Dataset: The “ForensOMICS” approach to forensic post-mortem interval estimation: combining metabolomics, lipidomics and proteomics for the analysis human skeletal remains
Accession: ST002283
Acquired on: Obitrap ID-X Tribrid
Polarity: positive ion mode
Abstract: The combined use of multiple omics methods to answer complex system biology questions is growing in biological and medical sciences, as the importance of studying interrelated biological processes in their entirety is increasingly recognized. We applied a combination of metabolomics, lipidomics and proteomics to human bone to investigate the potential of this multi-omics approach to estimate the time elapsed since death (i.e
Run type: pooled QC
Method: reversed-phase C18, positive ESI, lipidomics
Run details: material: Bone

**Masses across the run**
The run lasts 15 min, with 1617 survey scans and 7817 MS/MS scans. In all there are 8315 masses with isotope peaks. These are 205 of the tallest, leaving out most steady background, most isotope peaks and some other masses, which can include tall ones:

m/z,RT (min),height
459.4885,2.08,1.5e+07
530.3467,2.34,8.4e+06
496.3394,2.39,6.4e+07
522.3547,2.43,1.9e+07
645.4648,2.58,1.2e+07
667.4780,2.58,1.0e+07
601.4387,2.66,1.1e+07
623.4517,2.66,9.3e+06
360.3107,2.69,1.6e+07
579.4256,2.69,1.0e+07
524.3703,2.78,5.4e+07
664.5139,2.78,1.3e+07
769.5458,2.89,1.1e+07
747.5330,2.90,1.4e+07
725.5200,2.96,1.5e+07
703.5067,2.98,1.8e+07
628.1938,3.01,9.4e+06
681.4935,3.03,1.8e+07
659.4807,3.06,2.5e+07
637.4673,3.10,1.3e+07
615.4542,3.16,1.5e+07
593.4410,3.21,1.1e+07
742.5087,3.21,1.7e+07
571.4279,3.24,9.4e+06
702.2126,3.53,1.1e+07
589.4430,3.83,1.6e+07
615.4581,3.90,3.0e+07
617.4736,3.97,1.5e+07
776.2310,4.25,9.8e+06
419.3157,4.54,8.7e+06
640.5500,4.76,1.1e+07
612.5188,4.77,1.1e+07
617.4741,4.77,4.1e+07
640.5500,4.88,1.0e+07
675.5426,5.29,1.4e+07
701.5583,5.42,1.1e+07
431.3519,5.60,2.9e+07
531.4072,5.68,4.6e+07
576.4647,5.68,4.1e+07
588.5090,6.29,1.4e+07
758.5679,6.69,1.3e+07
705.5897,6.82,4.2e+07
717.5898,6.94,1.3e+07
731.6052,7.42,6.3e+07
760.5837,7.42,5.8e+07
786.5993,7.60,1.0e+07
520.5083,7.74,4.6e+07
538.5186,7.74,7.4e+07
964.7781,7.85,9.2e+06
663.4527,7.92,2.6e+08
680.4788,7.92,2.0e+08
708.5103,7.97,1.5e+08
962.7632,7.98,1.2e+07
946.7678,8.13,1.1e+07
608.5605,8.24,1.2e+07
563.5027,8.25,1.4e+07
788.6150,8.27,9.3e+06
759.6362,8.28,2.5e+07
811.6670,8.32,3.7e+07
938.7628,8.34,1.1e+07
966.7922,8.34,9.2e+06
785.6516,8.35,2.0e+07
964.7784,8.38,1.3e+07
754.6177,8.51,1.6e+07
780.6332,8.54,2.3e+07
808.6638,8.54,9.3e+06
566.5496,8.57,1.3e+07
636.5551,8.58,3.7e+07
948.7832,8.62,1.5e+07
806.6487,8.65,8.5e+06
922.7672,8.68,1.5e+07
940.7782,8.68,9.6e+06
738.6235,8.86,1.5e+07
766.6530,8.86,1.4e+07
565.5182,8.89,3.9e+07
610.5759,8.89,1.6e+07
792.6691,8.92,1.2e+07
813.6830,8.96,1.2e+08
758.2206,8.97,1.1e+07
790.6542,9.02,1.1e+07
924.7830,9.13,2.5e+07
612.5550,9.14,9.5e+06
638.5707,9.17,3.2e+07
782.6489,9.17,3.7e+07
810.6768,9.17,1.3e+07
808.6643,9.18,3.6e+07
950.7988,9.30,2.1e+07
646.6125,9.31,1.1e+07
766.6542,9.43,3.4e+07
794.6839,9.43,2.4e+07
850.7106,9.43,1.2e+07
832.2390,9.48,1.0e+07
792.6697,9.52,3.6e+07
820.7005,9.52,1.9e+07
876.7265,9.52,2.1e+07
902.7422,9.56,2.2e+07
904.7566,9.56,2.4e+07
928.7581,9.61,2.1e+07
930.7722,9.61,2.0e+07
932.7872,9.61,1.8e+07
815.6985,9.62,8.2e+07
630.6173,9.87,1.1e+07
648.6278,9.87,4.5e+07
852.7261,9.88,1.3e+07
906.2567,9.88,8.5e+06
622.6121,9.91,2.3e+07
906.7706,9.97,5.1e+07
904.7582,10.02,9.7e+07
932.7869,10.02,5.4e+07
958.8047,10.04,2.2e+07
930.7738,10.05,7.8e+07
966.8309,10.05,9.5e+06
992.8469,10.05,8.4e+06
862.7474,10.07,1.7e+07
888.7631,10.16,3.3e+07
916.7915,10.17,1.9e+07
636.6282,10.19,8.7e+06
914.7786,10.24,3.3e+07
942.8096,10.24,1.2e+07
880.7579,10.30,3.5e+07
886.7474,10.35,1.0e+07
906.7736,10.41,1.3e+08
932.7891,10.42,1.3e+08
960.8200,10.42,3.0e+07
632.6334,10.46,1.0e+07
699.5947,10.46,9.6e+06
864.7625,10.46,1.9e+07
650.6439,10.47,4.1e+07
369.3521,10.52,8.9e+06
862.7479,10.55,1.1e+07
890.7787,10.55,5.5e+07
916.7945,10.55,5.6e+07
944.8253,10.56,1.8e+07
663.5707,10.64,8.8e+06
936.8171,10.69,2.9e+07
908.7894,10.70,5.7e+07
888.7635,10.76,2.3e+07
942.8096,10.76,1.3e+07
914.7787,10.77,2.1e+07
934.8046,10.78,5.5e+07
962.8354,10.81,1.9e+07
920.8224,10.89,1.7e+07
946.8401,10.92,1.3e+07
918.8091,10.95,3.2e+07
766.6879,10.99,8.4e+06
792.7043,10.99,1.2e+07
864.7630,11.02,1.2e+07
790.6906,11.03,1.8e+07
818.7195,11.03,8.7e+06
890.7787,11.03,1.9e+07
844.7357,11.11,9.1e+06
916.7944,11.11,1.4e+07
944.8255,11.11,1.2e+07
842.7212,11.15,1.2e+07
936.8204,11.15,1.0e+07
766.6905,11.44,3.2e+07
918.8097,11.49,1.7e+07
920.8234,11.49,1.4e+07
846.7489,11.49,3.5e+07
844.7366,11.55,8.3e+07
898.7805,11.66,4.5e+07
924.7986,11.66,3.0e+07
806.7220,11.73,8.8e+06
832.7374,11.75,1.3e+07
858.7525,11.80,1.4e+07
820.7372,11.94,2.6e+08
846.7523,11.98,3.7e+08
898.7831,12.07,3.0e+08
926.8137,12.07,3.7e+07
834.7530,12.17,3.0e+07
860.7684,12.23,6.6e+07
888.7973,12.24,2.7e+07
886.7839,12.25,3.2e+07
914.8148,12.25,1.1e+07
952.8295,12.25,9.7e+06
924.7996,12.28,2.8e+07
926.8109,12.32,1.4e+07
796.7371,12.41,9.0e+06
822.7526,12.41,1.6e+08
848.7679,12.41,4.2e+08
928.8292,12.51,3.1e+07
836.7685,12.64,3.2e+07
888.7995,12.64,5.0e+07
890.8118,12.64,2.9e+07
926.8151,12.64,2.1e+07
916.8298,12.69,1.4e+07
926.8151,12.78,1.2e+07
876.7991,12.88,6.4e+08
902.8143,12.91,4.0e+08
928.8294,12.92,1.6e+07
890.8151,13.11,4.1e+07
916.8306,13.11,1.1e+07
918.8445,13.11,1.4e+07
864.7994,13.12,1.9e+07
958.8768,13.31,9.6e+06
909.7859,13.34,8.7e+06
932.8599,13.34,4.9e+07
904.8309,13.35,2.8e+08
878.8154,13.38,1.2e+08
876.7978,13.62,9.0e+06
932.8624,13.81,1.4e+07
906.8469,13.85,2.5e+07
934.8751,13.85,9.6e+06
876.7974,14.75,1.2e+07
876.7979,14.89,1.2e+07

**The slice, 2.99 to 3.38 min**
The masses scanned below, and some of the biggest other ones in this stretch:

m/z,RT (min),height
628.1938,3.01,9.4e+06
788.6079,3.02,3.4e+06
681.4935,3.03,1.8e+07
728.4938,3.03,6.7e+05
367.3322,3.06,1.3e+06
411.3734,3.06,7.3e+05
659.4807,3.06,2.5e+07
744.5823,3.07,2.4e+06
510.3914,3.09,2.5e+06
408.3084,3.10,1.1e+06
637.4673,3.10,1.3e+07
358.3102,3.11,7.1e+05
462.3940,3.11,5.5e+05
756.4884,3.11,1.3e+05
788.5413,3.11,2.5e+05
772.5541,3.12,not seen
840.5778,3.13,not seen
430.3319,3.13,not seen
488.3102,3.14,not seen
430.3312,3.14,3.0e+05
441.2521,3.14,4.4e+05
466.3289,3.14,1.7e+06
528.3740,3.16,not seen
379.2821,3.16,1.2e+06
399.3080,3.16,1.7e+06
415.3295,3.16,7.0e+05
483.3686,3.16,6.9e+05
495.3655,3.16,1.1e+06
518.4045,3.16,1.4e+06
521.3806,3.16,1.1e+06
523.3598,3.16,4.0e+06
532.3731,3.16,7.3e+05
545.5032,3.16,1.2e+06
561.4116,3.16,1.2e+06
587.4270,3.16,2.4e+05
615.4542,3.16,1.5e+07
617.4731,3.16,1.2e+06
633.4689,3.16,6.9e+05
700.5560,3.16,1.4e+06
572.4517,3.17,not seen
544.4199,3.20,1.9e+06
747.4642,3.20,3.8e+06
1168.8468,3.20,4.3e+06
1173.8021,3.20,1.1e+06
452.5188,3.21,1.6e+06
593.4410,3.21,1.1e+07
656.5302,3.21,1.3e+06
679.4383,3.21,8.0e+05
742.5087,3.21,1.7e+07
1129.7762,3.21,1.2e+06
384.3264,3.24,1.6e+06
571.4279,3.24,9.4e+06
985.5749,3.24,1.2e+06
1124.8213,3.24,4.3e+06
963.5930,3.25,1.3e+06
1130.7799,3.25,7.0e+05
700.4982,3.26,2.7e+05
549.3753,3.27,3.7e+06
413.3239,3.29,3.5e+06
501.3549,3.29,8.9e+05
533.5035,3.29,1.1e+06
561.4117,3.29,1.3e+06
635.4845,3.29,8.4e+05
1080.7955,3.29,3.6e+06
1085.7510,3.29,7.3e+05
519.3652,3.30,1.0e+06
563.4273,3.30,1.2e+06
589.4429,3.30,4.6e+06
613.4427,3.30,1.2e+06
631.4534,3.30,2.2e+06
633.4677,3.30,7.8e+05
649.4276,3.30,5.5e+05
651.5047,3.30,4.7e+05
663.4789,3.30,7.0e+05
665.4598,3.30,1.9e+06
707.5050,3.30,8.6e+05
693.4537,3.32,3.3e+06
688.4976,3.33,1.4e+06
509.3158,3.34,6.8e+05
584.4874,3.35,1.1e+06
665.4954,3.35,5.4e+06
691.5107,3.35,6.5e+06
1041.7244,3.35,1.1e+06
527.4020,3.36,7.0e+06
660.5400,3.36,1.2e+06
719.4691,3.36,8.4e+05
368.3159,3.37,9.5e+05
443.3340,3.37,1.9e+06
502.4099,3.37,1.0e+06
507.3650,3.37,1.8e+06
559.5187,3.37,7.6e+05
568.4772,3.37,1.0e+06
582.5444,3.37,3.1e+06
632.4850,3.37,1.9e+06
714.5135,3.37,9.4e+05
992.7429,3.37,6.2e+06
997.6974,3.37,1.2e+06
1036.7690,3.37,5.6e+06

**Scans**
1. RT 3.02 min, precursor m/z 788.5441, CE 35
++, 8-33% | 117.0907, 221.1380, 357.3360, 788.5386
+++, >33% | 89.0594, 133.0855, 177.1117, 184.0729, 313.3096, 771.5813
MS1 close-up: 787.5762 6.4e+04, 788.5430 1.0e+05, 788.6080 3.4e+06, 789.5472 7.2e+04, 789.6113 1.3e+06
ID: Probably PS 36:2, C42H78NO10P, as [M+H]+. A better scan would help confirm this. Estimated probability 0.79. The spectrum may be mixed.

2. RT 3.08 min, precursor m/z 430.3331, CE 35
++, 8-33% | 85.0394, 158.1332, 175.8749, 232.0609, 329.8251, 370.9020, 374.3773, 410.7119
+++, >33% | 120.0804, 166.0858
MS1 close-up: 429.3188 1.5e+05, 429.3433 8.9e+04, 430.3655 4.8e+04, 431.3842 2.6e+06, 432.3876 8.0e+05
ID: Small ions: 120.0804 C8H10N+, 85.0394 C3H5N2O+. Formula candidates: C24H48NO3S+ 0.10.

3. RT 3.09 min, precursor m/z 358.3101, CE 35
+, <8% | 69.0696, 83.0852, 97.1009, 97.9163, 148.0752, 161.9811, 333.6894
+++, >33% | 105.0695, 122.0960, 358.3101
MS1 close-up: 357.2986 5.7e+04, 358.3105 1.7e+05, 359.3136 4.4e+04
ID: Assigned ions: 122.0960 C8H12N+, 105.0695 C8H9+, 97.1009 C7H13+. Ion C24H40NO+, likely [M+H]+ of C24H39NO; structure open. Estimated probability 0.95.

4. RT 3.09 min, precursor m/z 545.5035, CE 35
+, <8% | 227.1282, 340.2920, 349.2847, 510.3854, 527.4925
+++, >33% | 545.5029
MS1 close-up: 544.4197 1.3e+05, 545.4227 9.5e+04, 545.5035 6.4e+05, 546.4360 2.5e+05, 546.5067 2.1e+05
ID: Neutral losses: H2O to 527.4925. Formula candidates: C35H65N2O2+ 0.93. If right, neutral C35H64N2O2, [M+H]+. Under C35H65N2O2+: assigned ions: 527.4925 C35H63N2O+, 349.2847 C21H37N2O2+.

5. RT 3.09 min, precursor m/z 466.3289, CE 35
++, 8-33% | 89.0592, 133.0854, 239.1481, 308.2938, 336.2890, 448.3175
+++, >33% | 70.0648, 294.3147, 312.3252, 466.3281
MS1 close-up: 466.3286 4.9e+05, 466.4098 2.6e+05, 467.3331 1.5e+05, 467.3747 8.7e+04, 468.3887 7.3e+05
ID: Neutral losses: H2O to 448.3175. Assigned product ions: 448.3175 C23H47NO5P+, 336.2890 C21H38NO2+, 312.3252 C20H42NO+, 308.2938 C20H38NO+, 294.3147 C20H40N+, 70.0648 C4H8N+. Probably LPE O-18:1, C23H48NO6P, as [M+H]+. Estimated probability 0.77.

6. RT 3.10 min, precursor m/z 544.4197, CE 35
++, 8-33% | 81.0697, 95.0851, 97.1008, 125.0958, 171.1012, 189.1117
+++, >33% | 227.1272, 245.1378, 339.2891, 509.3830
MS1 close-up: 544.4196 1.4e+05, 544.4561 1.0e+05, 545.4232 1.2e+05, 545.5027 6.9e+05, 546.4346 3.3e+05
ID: Neutral losses: H2O + NH3 to 509.3830. Small ions: 171.1012 C9H15O3+, 125.0958 C8H13O+, 97.1008 C7H13+, 95.0851 C7H11+, 81.0697 C6H9+.

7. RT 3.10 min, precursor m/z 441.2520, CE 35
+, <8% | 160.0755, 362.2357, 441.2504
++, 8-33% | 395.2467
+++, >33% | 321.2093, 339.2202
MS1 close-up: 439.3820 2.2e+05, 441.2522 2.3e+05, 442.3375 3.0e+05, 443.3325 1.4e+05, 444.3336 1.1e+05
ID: Neutral losses: CH2O2 to 395.2467. Formula candidates: C21H37N4O4S+ 0.64. If right, neutral C21H36N4O4S, [M+H]+. Under C21H37N4O4S+: fragments: 395.2467 C20H35N4O2S+, 339.2202 C17H31N4OS+, 160.0755 C10H10NO+.

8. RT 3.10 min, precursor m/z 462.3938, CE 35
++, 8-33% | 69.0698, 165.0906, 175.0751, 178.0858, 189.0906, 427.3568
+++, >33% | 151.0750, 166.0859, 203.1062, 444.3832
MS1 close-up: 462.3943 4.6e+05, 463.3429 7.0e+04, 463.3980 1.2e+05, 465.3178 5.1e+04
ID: Best ion formula, uncertain: C29H52NO3+. Estimated probability 0.67.

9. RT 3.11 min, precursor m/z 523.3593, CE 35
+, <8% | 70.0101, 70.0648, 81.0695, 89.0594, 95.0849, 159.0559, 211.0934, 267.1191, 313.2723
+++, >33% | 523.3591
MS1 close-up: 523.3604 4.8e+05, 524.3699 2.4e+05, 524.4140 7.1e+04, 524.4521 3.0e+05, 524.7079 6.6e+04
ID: Small ions: 95.0849 C7H11+, 89.0594 C4H9O2+, 81.0695 C6H9+, 70.0648 C4H8N+.

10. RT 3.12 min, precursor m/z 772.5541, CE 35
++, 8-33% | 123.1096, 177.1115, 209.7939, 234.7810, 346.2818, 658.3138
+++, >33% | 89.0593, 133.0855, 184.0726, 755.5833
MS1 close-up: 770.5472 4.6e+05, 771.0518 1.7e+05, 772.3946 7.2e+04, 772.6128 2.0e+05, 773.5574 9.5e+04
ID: Small ions: 133.0855 C6H13O3+, 89.0593 C4H9O2+.

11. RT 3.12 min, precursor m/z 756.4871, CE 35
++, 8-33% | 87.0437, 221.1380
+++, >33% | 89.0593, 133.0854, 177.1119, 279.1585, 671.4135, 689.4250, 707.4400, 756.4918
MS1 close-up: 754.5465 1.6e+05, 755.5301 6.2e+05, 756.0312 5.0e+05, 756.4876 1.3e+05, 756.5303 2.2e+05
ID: Small ions: 133.0854 C6H13O3+, 89.0593 C4H9O2+, 87.0437 C4H7O2+. The spectrum may be mixed.

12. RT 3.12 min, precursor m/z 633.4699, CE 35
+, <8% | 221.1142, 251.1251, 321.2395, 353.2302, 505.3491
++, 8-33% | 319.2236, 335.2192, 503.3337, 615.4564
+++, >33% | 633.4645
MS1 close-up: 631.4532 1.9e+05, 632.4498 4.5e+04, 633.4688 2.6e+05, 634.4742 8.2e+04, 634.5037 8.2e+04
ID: Best ion formula, uncertain: C36H66NaO7+. The call may need more than this one scan. Estimated probability 0.77.

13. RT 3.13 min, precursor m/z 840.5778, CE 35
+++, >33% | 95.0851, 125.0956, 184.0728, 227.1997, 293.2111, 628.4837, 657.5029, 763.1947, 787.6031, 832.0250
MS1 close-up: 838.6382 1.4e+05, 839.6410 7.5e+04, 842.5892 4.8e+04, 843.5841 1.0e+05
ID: Small ions: 125.0956 C8H13O+, 95.0851 C7H11+.

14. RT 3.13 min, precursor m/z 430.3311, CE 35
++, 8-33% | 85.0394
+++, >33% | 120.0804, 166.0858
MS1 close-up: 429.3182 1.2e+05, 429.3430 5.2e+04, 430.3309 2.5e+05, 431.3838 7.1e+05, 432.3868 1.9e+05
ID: A weak lead: FA 18:1 amide of phenylalanine, C27H43NO3, [M+H]+. Estimated probability 0.53.

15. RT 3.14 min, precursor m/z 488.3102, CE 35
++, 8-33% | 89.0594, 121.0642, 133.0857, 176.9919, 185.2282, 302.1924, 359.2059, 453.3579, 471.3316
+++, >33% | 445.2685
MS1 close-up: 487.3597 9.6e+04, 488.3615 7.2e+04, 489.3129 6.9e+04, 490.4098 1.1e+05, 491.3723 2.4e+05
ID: A weak lead: LPE O-18:1, C23H48NO6P, [M+Na]+. Estimated probability 0.59.

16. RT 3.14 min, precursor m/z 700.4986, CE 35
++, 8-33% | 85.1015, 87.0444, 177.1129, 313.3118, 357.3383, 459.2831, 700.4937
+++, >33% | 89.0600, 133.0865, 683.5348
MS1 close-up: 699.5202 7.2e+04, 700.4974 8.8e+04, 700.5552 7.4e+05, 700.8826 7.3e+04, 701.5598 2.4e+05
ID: Small ions: 89.0600 C4H9O2+, 85.1015 C6H13+. The spectrum may be mixed.

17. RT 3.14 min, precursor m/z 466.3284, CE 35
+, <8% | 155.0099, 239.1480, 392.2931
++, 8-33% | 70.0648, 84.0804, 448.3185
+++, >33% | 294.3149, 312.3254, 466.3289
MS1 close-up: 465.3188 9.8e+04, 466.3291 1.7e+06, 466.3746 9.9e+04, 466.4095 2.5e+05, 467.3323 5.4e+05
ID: Ion C23H49NO6P+, likely [M+H]+ of C23H48NO6P; structure open. Estimated probability 0.94. Likely class: Glycerophospholipids.

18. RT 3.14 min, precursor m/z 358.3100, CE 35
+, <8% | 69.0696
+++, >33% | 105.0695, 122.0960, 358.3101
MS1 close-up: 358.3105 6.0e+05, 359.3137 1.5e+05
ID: Ion C24H40NO+, likely [M+H]+ of C24H39NO; structure open. Estimated probability 0.95.

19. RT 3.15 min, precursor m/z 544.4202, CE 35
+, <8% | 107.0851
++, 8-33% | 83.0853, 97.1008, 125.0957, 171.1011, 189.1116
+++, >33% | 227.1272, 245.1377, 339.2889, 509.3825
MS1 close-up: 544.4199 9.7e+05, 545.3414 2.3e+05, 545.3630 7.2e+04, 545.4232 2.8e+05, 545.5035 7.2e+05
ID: Assigned ions: 339.2889 C21H39O3+, 245.1377 C12H21O5+, 227.1272 C12H19O4+. Composition C30H58NO7+; not identified further. Estimated probability 1.00. Likely class: Glycerolipids.

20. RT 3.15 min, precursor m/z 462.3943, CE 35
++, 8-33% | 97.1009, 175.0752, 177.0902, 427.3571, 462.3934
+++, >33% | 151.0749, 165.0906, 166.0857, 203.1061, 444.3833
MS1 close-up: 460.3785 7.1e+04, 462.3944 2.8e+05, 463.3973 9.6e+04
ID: Best ion formula, uncertain: C29H52NO3+. Estimated probability 0.66.

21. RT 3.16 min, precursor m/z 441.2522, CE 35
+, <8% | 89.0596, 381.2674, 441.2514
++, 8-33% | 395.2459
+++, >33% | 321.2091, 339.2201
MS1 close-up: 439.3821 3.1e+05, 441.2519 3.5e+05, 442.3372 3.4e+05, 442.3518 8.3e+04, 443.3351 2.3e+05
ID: Neutral losses: CH2O2 to 395.2459. Formula candidates: C21H37N4O4S+ 0.67. If right, neutral C21H36N4O4S, [M+H]+. Under C21H37N4O4S+: peaks explained: 395.2459 C20H35N4O2S+, 339.2201 C17H31N4OS+.

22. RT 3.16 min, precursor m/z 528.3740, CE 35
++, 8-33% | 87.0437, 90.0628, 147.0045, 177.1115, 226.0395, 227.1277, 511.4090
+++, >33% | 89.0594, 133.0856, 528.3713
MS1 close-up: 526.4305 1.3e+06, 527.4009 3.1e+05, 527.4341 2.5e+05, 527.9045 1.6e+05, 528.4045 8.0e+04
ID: Small ions: 133.0856 C6H13O3+, 89.0594 C4H9O2+, 87.0437 C4H7O2+.

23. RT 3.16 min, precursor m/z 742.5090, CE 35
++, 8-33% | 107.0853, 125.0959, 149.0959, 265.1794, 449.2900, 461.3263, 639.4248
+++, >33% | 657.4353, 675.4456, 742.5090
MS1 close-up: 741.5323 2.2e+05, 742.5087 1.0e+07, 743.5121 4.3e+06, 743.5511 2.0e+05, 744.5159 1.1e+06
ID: Tentatively Nigericin, COC1CC(CC2CCC(C)C(C(C)C(=O)O)O2)OC2(OC(C)(C3CCC(C)(C4OC(C5OC(O)(CO)C(C)CC5C)CC4C)O3)CC2C)C1C (C40H68O11, [M+NH4]+). Estimated probability 0.52.
Chance of each structure for C40H68O11 [M+NH4]+: Nigericin, COC1CC(CC2CCC(C)C(C(C)C(=O)O)O2)OC2(OC(C)(C3CCC(C)(C4OC(C5OC(O)(CO)C(C)CC5C)CC4C)O3)CC2C)C1C, p=0.52; Abierixin, COC1CC(CC(O)CCC(C)C=C(C)C(=O)O)OC2(OC(C)(C3CCC(C)(C4OC(C5OC(O)(CO)C(C)CC5C)CC4C)O3)CC2C)C1C, p=0.14; not listed, p=0.34

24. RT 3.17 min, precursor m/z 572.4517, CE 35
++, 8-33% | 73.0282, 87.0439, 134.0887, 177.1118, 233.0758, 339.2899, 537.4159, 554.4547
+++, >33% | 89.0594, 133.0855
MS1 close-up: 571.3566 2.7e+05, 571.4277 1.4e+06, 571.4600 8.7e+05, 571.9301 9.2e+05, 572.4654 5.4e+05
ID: Small ions: 133.0855 C6H13O3+, 89.0594 C4H9O2+, 87.0439 C4H7O2+, 73.0282 C3H5O2+. Formula candidates: C32H62NO7+ 0.47.

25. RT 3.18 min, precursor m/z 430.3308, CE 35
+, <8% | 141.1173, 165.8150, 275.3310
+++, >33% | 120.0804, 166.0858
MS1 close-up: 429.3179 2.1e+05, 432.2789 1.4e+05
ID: Small ions: 120.0804 C8H10N+. Formula candidates: C27H44NO3+ 0.63. If right, neutral C27H43NO3, [M+H]+.

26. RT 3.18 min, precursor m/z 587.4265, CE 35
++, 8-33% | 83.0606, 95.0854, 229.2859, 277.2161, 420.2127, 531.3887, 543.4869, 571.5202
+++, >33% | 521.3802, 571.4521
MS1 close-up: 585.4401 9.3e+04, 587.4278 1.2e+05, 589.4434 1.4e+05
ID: Small ions: 95.0854 C7H11+, 83.0606 C4H7N2+.

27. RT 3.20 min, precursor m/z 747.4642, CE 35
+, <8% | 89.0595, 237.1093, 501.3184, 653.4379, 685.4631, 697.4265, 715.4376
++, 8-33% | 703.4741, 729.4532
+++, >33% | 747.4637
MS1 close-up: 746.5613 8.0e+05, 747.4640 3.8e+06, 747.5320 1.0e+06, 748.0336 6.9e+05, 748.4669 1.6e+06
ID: Comes out with scan 23, and the two masses fit one molecule, C40H68O11, as [M+NH4]+ there and [M+Na]+ here. Putatively Nigericin (C40H68O11, [M+Na]+): COC1CC(CC2CCC(C)C(C(C)C(=O)O)O2)OC2(OC(C)(C3CCC(C)(C4OC(C5OC(O)(CO)C(C)CC5C)CC4C)O3)CC2C)C1C. Compound class: Organic oxygen compounds > Organooxygen compounds.

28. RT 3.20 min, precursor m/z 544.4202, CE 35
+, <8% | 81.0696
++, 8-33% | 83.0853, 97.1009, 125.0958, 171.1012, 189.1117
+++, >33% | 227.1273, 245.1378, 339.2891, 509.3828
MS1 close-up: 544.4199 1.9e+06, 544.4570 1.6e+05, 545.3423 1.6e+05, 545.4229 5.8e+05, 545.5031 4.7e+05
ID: Fragment formulas: 509.3828 C30H53O6+, 227.1273 C12H19O4+. Composition C30H58NO7+; not identified further. Estimated probability 1.00. Likely class: Glycerolipids.

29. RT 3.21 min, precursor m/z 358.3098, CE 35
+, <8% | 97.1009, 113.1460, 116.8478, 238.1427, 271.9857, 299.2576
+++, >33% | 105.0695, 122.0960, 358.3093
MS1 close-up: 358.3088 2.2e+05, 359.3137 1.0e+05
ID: Ion C24H40NO+, likely [M+H]+ of C24H39NO; structure open. Estimated probability 0.94.

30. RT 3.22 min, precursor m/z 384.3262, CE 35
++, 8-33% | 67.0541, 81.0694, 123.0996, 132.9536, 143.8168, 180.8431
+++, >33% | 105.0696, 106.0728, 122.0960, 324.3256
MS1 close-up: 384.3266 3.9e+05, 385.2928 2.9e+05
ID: Assigned product ions: 122.0960 C8H12N+, 105.0696 C8H9+, 81.0694 C6H9+, 67.0541 C5H7+. A weak lead: FA 18:2 amide of phenethylamine, C26H41NO, [M+H]+. Estimated probability 0.59.

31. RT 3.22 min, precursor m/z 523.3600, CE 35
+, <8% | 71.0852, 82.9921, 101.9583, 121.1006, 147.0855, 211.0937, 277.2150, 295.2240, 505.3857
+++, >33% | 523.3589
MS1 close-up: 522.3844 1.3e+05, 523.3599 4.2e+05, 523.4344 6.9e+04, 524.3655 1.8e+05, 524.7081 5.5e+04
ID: Composition C28H52NaO7+; not identified further. A better scan would help confirm this.

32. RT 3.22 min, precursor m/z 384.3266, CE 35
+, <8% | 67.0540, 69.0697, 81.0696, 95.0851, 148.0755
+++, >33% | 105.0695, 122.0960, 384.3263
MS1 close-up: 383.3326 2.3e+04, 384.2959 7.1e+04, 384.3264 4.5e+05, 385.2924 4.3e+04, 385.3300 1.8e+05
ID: Fragment formulas: 122.0960 C8H12N+, 105.0695 C8H9+, 81.0696 C6H9+. Ion C26H42NO+, likely [M+H]+ of C26H41NO; structure open. Estimated probability 0.74. Likely class: Fatty Acyls.

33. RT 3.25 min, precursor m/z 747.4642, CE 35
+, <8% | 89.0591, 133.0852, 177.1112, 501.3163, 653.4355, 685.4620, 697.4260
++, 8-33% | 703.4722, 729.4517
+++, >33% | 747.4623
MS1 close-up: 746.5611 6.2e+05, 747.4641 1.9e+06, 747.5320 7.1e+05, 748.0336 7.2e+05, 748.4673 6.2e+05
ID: Comes out with scan 23, and the two masses fit one molecule, C40H68O11, as [M+NH4]+ there and [M+Na]+ here. Fragments: 729.4517 C40H66NaO10+, 703.4722 C39H68NaO9+, 685.4620 C39H66NaO8+, 501.3163 C28H46NaO6+. C40H68O11, [M+Na]+: Nigericin or an isomer (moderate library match). COC1CC(CC2CCC(C)C(C(C)C(=O)O)O2)OC2(OC(C)(C3CCC(C)(C4OC(C5OC(O)(CO)C(C)CC5C)CC4C)O3)CC2C)C1C. Belongs to Organic oxygen compounds / Organooxygen compounds.

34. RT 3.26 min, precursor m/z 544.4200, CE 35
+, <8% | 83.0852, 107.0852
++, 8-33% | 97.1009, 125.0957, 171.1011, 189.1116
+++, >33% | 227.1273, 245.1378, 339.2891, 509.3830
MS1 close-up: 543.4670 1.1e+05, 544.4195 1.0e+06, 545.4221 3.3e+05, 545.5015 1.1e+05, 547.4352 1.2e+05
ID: Composition C30H58NO7+; not identified further. Estimated probability 1.00. Likely class: Glycerolipids.

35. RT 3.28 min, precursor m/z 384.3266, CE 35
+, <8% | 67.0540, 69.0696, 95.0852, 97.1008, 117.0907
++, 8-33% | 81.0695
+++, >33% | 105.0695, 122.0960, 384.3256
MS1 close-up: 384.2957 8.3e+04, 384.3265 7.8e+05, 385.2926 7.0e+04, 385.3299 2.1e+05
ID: Ion C26H42NO+, likely [M+H]+ of C26H41NO; structure open. Estimated probability 0.73. Likely class: Fatty Acyls.

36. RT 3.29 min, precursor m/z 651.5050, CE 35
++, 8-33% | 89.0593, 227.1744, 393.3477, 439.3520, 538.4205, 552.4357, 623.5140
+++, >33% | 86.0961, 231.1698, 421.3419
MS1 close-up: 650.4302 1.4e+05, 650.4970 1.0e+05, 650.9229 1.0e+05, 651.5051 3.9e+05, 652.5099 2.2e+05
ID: Ion C36H67N4O6+, likely [M+H]+ of C36H66N4O6; structure open. Estimated probability 0.85. Likely class: Peptidomimetics.

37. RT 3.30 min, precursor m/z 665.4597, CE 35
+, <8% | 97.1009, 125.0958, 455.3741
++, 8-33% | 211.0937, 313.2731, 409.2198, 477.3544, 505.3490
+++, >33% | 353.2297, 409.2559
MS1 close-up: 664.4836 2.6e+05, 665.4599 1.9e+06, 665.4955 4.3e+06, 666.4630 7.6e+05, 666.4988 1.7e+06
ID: Best ion formula, uncertain: C42H64O4P+. The selected precursor is its M+2 isotope peak. The spectrum may be mixed.

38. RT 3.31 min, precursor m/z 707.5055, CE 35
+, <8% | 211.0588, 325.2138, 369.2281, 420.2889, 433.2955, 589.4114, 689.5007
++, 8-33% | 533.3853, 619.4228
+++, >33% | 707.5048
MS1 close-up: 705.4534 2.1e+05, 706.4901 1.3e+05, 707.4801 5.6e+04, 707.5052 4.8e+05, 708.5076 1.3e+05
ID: Best ion formula, uncertain: C39H72NaO9+. Another ion of the same compound would help confirm this.

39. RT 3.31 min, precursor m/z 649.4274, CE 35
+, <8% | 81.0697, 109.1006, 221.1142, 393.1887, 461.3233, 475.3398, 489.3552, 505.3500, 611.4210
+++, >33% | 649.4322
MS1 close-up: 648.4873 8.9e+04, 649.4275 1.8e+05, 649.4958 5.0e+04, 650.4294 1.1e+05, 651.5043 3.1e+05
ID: Small ions: 109.1006 C8H13+, 81.0697 C6H9+.

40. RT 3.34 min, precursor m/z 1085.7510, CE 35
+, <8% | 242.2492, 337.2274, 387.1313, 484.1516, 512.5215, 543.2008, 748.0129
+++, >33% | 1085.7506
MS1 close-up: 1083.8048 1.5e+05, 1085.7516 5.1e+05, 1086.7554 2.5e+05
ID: Best ion formula, uncertain: C54H110NaO19+. Another ion of the same compound would help confirm this.

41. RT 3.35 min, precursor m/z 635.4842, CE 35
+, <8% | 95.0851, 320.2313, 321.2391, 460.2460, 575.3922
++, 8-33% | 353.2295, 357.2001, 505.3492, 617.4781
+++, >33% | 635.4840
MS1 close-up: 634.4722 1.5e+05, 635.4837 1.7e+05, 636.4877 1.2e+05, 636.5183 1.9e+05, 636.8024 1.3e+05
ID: Best ion formula, uncertain: C36H68NaO7+.

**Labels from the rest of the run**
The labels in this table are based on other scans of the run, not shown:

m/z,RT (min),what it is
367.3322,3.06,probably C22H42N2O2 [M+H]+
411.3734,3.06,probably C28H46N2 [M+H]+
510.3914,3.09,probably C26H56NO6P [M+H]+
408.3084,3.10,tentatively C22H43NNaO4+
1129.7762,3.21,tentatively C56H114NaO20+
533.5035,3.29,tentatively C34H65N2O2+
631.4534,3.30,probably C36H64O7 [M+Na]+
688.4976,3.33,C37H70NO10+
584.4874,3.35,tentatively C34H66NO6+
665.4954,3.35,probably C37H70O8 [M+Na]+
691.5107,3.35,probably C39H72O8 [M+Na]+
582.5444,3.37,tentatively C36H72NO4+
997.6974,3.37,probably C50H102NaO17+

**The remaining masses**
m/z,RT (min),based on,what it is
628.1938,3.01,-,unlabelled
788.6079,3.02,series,"probably an ethoxylated polymer, in a series with steps of C2H4O"
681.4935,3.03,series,"probably an ethoxylated polymer, in a series with steps of C2H4O"
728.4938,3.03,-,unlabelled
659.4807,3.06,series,"probably an ethoxylated polymer, in a series with steps of C2H4O"
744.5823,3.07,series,"probably an ethoxylated polymer, in a series with steps of C2H4O"
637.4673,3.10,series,"probably an ethoxylated polymer, in a series with steps of C2H4O"
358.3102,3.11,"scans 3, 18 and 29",probably C24H39NO [M+H]+
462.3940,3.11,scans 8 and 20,tentatively C29H52NO3+
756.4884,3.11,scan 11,unlabelled
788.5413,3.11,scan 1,"likely PS 36:2, C42H78NO10P [M+H]+ (the spectrum may be mixed)"
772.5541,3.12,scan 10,unlabelled
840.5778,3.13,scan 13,unlabelled
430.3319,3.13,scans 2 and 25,unlabelled
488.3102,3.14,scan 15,"tentatively LPE O-18:1, C23H48NO6P [M+Na]+ (not in the survey scan, so doubtful)"
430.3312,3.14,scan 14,"tentatively FA 18:1 amide of phenylalanine, C27H43NO3 [M+H]+"
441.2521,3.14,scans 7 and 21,unlabelled
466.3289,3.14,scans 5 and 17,"likely LPE O-18:1, C23H48NO6P [M+H]+"
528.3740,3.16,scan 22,unlabelled
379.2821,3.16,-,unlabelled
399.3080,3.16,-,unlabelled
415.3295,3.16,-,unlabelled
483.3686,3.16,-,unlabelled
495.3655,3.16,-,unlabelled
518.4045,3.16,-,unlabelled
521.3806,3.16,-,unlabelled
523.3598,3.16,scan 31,probably C28H52NaO7+
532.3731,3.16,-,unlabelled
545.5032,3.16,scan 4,unlabelled
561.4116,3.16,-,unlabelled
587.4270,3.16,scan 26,unlabelled
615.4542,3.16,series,"probably an ethoxylated polymer, in a series with steps of C2H4O"
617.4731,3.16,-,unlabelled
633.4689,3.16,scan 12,tentatively C36H66NaO7+
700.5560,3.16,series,"probably an ethoxylated polymer, in a series with steps of C2H4O"
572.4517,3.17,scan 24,unlabelled
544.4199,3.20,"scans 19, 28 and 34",C30H58NO7+
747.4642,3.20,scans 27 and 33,"putatively Nigericin, C40H68O11 [M+Na]+"
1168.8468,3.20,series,"probably an ethoxylated polymer, in a series with steps of C2H4O"
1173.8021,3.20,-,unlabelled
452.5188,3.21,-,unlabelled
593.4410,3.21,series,"probably an ethoxylated polymer, in a series with steps of C2H4O"
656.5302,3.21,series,"probably an ethoxylated polymer, in a series with steps of C2H4O"
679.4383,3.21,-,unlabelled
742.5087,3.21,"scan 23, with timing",probably [M+NH4]+ of the molecule that gives 747.4642 (putatively Nigericin)
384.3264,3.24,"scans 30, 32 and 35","tentatively FA 18:2 amide of phenethylamine, C26H41NO [M+H]+"
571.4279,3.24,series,"probably an ethoxylated polymer, in a series with steps of C2H4O"
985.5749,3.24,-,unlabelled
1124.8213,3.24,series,"probably an ethoxylated polymer, in a series with steps of C2H4O"
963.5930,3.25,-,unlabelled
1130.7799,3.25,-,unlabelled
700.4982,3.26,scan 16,unlabelled
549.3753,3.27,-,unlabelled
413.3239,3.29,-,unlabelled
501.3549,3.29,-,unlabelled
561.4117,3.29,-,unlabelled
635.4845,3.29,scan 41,tentatively C36H68NaO7+
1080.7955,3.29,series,"probably an ethoxylated polymer, in a series with steps of C2H4O"
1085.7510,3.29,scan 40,tentatively C54H110NaO19+
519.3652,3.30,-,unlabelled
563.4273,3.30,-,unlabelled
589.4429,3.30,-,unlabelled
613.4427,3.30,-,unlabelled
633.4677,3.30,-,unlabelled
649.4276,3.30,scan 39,unlabelled
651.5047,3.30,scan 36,probably C36H66N4O6 [M+H]+
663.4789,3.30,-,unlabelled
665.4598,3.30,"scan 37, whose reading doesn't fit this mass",unlabelled
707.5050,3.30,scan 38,tentatively C39H72NaO9+
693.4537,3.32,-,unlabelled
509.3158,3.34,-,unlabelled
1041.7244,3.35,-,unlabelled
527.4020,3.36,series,"probably an ethoxylated polymer, in a series with steps of C2H4O"
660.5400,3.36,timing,probably [M+NH4]+ of the molecule that gives 665.4954 (C37H70O8)
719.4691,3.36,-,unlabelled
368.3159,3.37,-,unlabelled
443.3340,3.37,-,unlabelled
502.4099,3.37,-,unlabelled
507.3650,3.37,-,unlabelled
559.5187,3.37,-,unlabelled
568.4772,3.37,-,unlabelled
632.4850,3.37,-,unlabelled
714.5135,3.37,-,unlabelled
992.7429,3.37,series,"probably an ethoxylated polymer, in a series with steps of C2H4O"
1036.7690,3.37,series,"probably an ethoxylated polymer, in a series with steps of C2H4O"

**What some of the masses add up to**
- At 3.20 min, 2 masses probably come from one molecule, putatively Nigericin (C40H68O11): 747.4642 [M+Na]+ and 742.5087 [M+NH4]+.
- At 3.35 min, 2 masses probably come from one molecule, C37H70O8: 665.4954 [M+Na]+ and 660.5400 [M+NH4]+.